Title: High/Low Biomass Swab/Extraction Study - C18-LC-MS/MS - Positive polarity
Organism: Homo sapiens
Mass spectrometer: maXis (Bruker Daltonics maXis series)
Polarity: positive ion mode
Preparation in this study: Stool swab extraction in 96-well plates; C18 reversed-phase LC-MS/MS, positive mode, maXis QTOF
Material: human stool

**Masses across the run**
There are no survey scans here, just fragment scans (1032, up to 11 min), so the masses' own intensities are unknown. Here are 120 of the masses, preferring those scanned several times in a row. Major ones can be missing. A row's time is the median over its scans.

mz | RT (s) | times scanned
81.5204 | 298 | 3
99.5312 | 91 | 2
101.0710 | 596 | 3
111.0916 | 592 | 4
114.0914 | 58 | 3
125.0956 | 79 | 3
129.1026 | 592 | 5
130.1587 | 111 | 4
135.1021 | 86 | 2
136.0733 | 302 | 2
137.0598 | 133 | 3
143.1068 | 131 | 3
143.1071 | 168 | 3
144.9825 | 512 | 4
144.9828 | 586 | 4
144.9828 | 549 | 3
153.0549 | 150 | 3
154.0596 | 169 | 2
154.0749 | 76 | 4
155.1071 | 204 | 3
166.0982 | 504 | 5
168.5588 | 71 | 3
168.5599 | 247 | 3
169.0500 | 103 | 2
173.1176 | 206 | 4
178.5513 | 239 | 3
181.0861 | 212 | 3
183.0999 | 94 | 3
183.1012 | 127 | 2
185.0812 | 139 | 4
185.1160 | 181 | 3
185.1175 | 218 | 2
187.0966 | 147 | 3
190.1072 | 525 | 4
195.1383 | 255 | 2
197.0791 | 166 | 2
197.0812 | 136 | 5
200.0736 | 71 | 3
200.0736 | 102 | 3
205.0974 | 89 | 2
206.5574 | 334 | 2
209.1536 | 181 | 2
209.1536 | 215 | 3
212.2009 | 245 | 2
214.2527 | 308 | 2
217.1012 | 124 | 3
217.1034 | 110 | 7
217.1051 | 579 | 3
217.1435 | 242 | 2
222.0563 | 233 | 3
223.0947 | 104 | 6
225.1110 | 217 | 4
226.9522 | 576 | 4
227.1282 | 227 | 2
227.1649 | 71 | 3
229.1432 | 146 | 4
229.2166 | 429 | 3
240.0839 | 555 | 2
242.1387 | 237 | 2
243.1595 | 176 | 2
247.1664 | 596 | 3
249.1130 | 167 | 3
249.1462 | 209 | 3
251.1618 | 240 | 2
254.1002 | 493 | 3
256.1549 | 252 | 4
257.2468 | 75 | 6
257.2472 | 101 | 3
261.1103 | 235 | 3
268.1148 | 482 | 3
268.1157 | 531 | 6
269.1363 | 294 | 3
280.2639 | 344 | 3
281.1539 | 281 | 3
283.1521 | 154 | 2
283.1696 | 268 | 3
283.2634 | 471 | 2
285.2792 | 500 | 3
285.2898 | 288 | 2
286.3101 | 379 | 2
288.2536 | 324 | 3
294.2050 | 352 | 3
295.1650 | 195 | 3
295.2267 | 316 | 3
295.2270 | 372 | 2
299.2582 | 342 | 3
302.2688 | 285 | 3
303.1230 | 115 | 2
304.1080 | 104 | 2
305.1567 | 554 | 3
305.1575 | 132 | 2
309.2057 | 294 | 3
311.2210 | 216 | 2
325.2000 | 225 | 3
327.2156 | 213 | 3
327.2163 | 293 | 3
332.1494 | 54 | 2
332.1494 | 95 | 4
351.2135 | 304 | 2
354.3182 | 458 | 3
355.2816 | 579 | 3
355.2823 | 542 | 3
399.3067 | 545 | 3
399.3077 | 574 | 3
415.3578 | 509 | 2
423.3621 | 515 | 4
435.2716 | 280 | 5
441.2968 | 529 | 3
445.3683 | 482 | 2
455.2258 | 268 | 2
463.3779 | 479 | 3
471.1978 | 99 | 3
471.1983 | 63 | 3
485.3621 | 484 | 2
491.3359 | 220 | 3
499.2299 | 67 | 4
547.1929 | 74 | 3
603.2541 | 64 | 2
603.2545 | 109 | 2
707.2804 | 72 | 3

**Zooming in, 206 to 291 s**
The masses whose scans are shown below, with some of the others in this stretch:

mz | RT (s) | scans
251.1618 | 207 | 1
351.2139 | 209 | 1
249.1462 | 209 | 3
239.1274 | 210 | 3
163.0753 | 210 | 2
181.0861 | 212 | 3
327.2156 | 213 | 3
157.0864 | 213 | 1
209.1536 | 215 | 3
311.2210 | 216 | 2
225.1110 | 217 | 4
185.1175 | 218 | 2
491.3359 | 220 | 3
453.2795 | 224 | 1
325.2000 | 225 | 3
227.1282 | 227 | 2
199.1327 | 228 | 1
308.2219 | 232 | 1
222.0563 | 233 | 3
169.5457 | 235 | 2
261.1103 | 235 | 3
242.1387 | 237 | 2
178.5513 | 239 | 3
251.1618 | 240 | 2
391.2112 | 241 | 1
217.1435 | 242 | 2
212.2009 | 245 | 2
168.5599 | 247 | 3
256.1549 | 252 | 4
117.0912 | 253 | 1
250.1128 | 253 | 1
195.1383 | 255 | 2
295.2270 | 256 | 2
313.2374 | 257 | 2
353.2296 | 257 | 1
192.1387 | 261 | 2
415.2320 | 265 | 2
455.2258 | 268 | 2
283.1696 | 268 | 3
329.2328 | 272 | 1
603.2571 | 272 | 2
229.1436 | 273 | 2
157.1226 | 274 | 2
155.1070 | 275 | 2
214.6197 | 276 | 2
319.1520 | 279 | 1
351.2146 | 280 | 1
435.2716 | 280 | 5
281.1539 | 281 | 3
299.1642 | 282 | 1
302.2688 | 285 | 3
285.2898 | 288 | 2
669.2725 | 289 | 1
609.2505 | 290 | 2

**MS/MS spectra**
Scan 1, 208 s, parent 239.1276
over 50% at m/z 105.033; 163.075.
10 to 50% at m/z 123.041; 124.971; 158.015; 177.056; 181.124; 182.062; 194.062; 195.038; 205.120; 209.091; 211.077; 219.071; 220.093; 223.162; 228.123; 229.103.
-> Tentative composition C13H19O4+. Some main peaks are unassigned, so the spectrum may be mixed.

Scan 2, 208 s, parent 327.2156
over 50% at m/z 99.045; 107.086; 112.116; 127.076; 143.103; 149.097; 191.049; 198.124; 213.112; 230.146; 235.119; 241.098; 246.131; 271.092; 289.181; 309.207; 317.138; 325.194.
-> Tentative composition C18H31O5+. A better scan would help confirm this. Some main peaks are unassigned, so the spectrum may be mixed.

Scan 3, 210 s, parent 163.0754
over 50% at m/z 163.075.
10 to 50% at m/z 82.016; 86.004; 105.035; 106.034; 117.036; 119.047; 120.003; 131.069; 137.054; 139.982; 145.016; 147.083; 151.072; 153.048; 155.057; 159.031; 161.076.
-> Tentative composition C10H11O2+. May be an in-source fragment. Some main peaks are unassigned, so the spectrum may be mixed.

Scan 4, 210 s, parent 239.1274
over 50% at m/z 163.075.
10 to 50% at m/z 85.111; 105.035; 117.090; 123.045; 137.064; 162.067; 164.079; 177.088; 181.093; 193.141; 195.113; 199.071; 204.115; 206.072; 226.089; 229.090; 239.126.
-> Ion formula C13H19O4+; adduct and structure open. A better scan would help confirm this. Some main peaks are unassigned, so the spectrum may be mixed.

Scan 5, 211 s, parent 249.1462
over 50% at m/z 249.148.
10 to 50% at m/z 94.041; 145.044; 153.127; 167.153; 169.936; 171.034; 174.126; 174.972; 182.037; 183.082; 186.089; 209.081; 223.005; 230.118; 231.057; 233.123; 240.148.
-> Ion formula C13H22NaO3+; adduct and structure open. This ion alone may not settle the call. Some main peaks are unassigned, so the spectrum may be mixed.

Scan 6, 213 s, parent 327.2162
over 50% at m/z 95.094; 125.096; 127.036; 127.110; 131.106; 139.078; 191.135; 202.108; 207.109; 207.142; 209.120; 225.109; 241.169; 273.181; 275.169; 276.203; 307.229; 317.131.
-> Tentative composition C18H31O5+. A better scan would help confirm this. Some main peaks are unassigned, so the spectrum may be mixed.

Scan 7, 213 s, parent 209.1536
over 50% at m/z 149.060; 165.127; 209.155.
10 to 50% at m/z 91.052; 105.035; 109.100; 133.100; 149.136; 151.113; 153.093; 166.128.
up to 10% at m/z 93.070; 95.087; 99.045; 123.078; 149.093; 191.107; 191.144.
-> C13H21O2+; most likely C13H20O2 as [M+H]+. No structure assigned. Confidence 0.81.
Annotated peaks:
209.155 precursor
191.144 C13H19O+ (H2O lost)
165.127 C11H17O+ (C2H4O lost)
153.093 C9H13O2+ (C4H8 lost)
151.113 C10H15O+ (C3H6O lost)
133.100 C10H13+ (C3H8O2 lost)
109.100 C8H13+ (C5H8O2 lost)
105.035 C7H5O+
99.045 C5H7O2+ (C8H14 lost)
95.087 C7H11+ (C6H10O2 lost)
93.070 C7H9+ (C6H12O2 lost)

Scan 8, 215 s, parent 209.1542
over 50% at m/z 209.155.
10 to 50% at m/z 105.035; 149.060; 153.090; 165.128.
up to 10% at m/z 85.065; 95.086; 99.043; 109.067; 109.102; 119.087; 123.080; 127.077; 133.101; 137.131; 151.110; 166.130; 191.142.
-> C13H21O2+; most likely C13H20O2 as [M+H]+. No structure assigned. Confidence 0.84.
Annotated peaks:
209.155 precursor
191.142 C13H19O+ (H2O lost)
165.128 C11H17O+ (C2H4O lost)
153.090 C9H13O2+ (C4H8 lost)
151.110 C10H15O+ (C3H6O lost)
137.131 C10H17+ (C3H4O2 lost)
133.101 C10H13+ (C3H8O2 lost)
123.080 C8H11O+ (C5H10O lost)
109.102 C8H13+ (C5H8O2 lost)
99.043 C5H7O2+ (C8H14 lost)
95.086 C7H11+ (C6H10O2 lost)
85.065 C5H9O+ (C8H12O lost)
Candidates for C13H20O2 [M+H]+, with the chance of each:
CC(=O)C=CC12OC1(C)CCCC2(C)C: 12%
something else: 88%

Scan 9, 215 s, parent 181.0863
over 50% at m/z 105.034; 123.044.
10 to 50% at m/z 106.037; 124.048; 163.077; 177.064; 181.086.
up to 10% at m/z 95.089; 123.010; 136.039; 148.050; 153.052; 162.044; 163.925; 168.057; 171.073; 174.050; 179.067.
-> C10H13O3+; most likely C10H12O3 as [M+H]+. No structure assigned. Confidence 0.86.
Annotated peaks:
181.086 precursor
123.044 C7H7O2+ (C3H6O lost)
105.034 C7H5O+ (C3H8O2 lost)
Candidates for C10H12O3 [M+H]+, with the chance of each:
2-hydroxypropyl benzoate, CC(O)COC(=O)c1ccccc1: 13%
Nigrosirpexin F, CC(=O)CCCC1=CC(=O)C(O)=C1: 5%
something else: 82%

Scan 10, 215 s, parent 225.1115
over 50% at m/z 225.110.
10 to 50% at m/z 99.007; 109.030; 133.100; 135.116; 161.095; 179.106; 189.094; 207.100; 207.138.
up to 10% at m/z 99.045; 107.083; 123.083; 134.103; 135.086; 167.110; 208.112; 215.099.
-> Ion formula C10H18NaO4+; adduct and structure open. This ion alone may not settle the call.

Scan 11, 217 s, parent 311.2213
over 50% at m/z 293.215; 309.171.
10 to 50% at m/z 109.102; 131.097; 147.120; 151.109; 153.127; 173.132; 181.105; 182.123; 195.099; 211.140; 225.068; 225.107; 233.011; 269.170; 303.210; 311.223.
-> Tentative composition C18H31O4+. A better scan would help confirm this. Some main peaks are unassigned, so the spectrum may be mixed.

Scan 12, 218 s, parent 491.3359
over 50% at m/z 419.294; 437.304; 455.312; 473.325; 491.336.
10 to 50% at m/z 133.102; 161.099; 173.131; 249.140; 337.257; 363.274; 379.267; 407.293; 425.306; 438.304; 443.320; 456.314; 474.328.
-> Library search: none. Formula: undetermined. Losses from the precursor: H2O to 473.325, 2 H2O to 455.312, 3 H2O to 437.304. Low-mass fragments fit 133.102 C10H13+.

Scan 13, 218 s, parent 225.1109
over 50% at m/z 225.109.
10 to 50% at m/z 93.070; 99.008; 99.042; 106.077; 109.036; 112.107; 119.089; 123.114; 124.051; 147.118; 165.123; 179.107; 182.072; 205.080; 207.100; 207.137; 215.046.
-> Ion formula C10H18NaO4+; adduct and structure open. This ion alone may not settle the call.

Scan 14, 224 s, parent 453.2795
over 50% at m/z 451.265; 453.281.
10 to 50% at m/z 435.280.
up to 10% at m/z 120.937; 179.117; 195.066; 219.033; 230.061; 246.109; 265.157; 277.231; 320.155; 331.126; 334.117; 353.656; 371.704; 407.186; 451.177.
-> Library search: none. Ranked ion formulas (unconfirmed): C24H41N2O4S+, score 0.09.

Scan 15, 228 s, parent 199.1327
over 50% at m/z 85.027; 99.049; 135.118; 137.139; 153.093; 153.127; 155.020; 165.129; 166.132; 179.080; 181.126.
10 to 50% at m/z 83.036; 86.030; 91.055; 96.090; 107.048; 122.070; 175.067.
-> Ion formula C11H19O3+; adduct and structure open. Some main peaks are unassigned, so the spectrum may be mixed.

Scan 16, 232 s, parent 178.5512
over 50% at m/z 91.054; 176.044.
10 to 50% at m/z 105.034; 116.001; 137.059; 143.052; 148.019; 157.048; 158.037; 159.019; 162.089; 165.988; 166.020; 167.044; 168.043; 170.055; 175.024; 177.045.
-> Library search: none. Formula: undetermined.

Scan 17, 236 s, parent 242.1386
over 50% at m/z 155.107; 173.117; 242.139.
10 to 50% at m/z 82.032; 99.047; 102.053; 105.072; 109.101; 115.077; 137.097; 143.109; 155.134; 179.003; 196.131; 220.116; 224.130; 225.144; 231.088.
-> Tentative composition C12H20NO4+.

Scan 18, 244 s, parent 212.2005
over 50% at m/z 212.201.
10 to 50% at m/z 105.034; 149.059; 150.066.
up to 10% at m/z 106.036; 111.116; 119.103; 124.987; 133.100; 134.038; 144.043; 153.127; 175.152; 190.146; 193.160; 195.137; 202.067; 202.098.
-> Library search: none. Formula: undetermined. Losses from the precursor: C3H9N to 153.127. Low-mass fragments fit 111.116 C8H15+.

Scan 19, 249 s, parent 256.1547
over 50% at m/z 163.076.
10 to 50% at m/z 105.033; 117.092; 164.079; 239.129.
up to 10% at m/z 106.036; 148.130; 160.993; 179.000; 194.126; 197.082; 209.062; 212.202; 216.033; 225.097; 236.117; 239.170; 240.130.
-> C13H22NO4+; most likely C13H18O4 as [M+NH4]+. No structure assigned. Confidence 0.94.
Annotated peaks:
239.129 C13H19O4+ (NH3 lost)
163.076 C10H11O2+
117.092 C6H13O2+ (C7H9NO2 lost)
105.033 C7H5O+
Candidates for C13H18O4 [M+NH4]+, with the chance of each:
1-(2-hydroxypropoxy)propan-2-yl benzoate, CC(O)COCC(C)OC(=O)c1ccccc1: 28%
1-(1-hydroxypropan-2-yloxy)propan-2-yl benzoate, CC(CO)OCC(C)OC(=O)c1ccccc1: 9%
2-(2-hydroxypropoxy)propyl benzoate, CC(O)COC(C)COC(=O)c1ccccc1: 7%
2-(1-hydroxypropan-2-yloxy)propyl benzoate, CC(CO)OC(C)COC(=O)c1ccccc1: 3%
something else: 53%

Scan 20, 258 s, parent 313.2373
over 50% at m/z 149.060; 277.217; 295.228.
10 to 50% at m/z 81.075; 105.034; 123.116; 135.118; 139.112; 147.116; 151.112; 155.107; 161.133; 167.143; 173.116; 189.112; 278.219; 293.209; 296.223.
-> Tentative composition C18H33O4+. Confidence 0.77.
Annotated peaks:
295.228 C18H31O3+ (H2O lost)
277.217 C18H29O2+ (2 H2O lost)
189.112 C9H17O4+ (C9H16 lost)
173.116 C9H17O3+ (C9H16O lost)
167.143 C11H19O+ (C7H14O3 lost)
161.133 C12H17+
155.107 C9H15O2+ (C9H18O2 lost)
151.112 C10H15O+ (C8H18O3 lost)
149.060 C9H9O2+
147.116 C11H15+
139.112 C9H15O+ (C9H18O3 lost)
135.118 C10H15+ (C8H18O4 lost)
123.116 C9H15+ (C9H18O4 lost)
105.034 C7H5O+

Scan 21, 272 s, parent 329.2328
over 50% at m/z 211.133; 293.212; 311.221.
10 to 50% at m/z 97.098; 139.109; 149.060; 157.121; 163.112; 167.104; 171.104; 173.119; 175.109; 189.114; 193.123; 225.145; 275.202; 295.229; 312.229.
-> C18H33O5+; most likely C18H32O5 as [M+H]+. No structure assigned. Confidence 0.80.
Annotated peaks:
311.221 C18H31O4+ (H2O lost)
293.212 C18H29O3+ (2 H2O lost)
275.202 C18H27O2+ (3 H2O lost)
211.133 C12H19O3+ (C6H14O2 lost)
173.119 C9H17O3+ (C9H16O2 lost)
163.112 C11H15O+
157.121 C9H17O2+ (C9H16O3 lost)
149.060 C9H9O2+

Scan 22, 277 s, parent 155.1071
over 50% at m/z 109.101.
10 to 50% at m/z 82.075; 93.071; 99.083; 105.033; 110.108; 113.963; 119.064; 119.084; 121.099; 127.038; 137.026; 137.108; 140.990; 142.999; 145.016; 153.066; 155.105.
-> Tentative composition C9H15O2+. May be an in-source fragment. Some main peaks are unassigned, so the spectrum may be mixed.

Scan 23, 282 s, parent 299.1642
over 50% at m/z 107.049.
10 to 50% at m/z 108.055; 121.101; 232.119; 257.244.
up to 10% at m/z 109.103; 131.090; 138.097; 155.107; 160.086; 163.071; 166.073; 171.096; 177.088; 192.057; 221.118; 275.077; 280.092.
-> Tentative composition C19H23O3+. Confidence 0.71.
Annotated peaks:
221.118 C13H17O3+ (C6H6 lost)
155.107 C9H15O2+ (C10H8O lost)
121.101 C9H13+ (C10H10O3 lost)
109.103 C8H13+ (C11H10O3 lost)
107.049 C7H7O+ (C12H16O2 lost)

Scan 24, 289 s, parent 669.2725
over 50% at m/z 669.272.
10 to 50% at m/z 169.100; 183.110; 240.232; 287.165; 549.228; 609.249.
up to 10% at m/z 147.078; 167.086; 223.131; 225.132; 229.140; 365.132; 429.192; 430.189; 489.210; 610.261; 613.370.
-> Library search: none. Formula: undetermined. Losses from the precursor: C2H4O2 to 609.249, C6H12O6 to 489.210.

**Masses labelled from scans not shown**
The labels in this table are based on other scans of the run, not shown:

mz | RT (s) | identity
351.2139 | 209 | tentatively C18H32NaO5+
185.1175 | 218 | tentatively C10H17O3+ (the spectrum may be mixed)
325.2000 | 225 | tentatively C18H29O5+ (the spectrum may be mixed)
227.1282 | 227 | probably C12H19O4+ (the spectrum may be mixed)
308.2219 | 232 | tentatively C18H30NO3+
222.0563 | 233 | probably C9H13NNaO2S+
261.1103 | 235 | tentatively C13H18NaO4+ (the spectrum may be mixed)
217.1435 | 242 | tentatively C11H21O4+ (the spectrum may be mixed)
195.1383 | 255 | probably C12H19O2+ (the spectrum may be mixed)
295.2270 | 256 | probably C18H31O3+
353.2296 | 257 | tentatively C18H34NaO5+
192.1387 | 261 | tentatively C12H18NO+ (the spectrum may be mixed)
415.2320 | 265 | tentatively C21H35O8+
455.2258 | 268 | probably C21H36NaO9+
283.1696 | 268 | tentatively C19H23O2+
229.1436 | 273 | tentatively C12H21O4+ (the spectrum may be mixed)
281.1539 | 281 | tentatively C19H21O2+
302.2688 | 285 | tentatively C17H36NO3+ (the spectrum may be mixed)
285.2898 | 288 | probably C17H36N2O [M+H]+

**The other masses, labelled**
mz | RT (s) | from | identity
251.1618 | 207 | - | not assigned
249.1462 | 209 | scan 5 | probably C13H22NaO3+ (the spectrum may be mixed)
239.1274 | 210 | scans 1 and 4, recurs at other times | tentatively C13H19O4+ (the spectrum may be mixed) (perhaps background, or a peak's tail)
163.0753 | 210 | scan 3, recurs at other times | tentatively C10H11O2+ (the spectrum may be mixed) (perhaps background, or a peak's tail)
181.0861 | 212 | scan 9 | probably C10H12O3 [M+H]+
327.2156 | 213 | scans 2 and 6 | tentatively C18H31O5+ (the spectrum may be mixed)
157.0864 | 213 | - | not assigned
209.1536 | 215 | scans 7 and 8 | probably C13H20O2 [M+H]+
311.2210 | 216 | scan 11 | tentatively C18H31O4+ (the spectrum may be mixed)
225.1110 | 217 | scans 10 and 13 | probably C10H18NaO4+
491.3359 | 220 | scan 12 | not assigned
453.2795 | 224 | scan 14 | not assigned
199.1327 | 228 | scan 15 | probably C11H19O3+ (the spectrum may be mixed)
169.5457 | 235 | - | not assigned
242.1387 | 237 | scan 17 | tentatively C12H20NO4+
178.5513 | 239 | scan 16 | not assigned
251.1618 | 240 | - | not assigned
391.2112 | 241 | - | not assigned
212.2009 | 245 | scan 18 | not assigned
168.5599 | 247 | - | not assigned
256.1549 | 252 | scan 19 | probably C13H18O4 [M+NH4]+
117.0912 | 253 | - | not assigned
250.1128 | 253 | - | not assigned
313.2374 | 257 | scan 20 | tentatively C18H33O4+
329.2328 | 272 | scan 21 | probably C18H32O5 [M+H]+
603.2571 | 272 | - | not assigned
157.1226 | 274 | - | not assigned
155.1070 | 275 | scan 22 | tentatively C9H15O2+ (the spectrum may be mixed)
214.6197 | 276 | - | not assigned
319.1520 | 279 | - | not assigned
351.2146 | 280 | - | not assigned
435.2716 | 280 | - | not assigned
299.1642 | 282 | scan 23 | tentatively C19H23O3+
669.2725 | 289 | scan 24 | not assigned
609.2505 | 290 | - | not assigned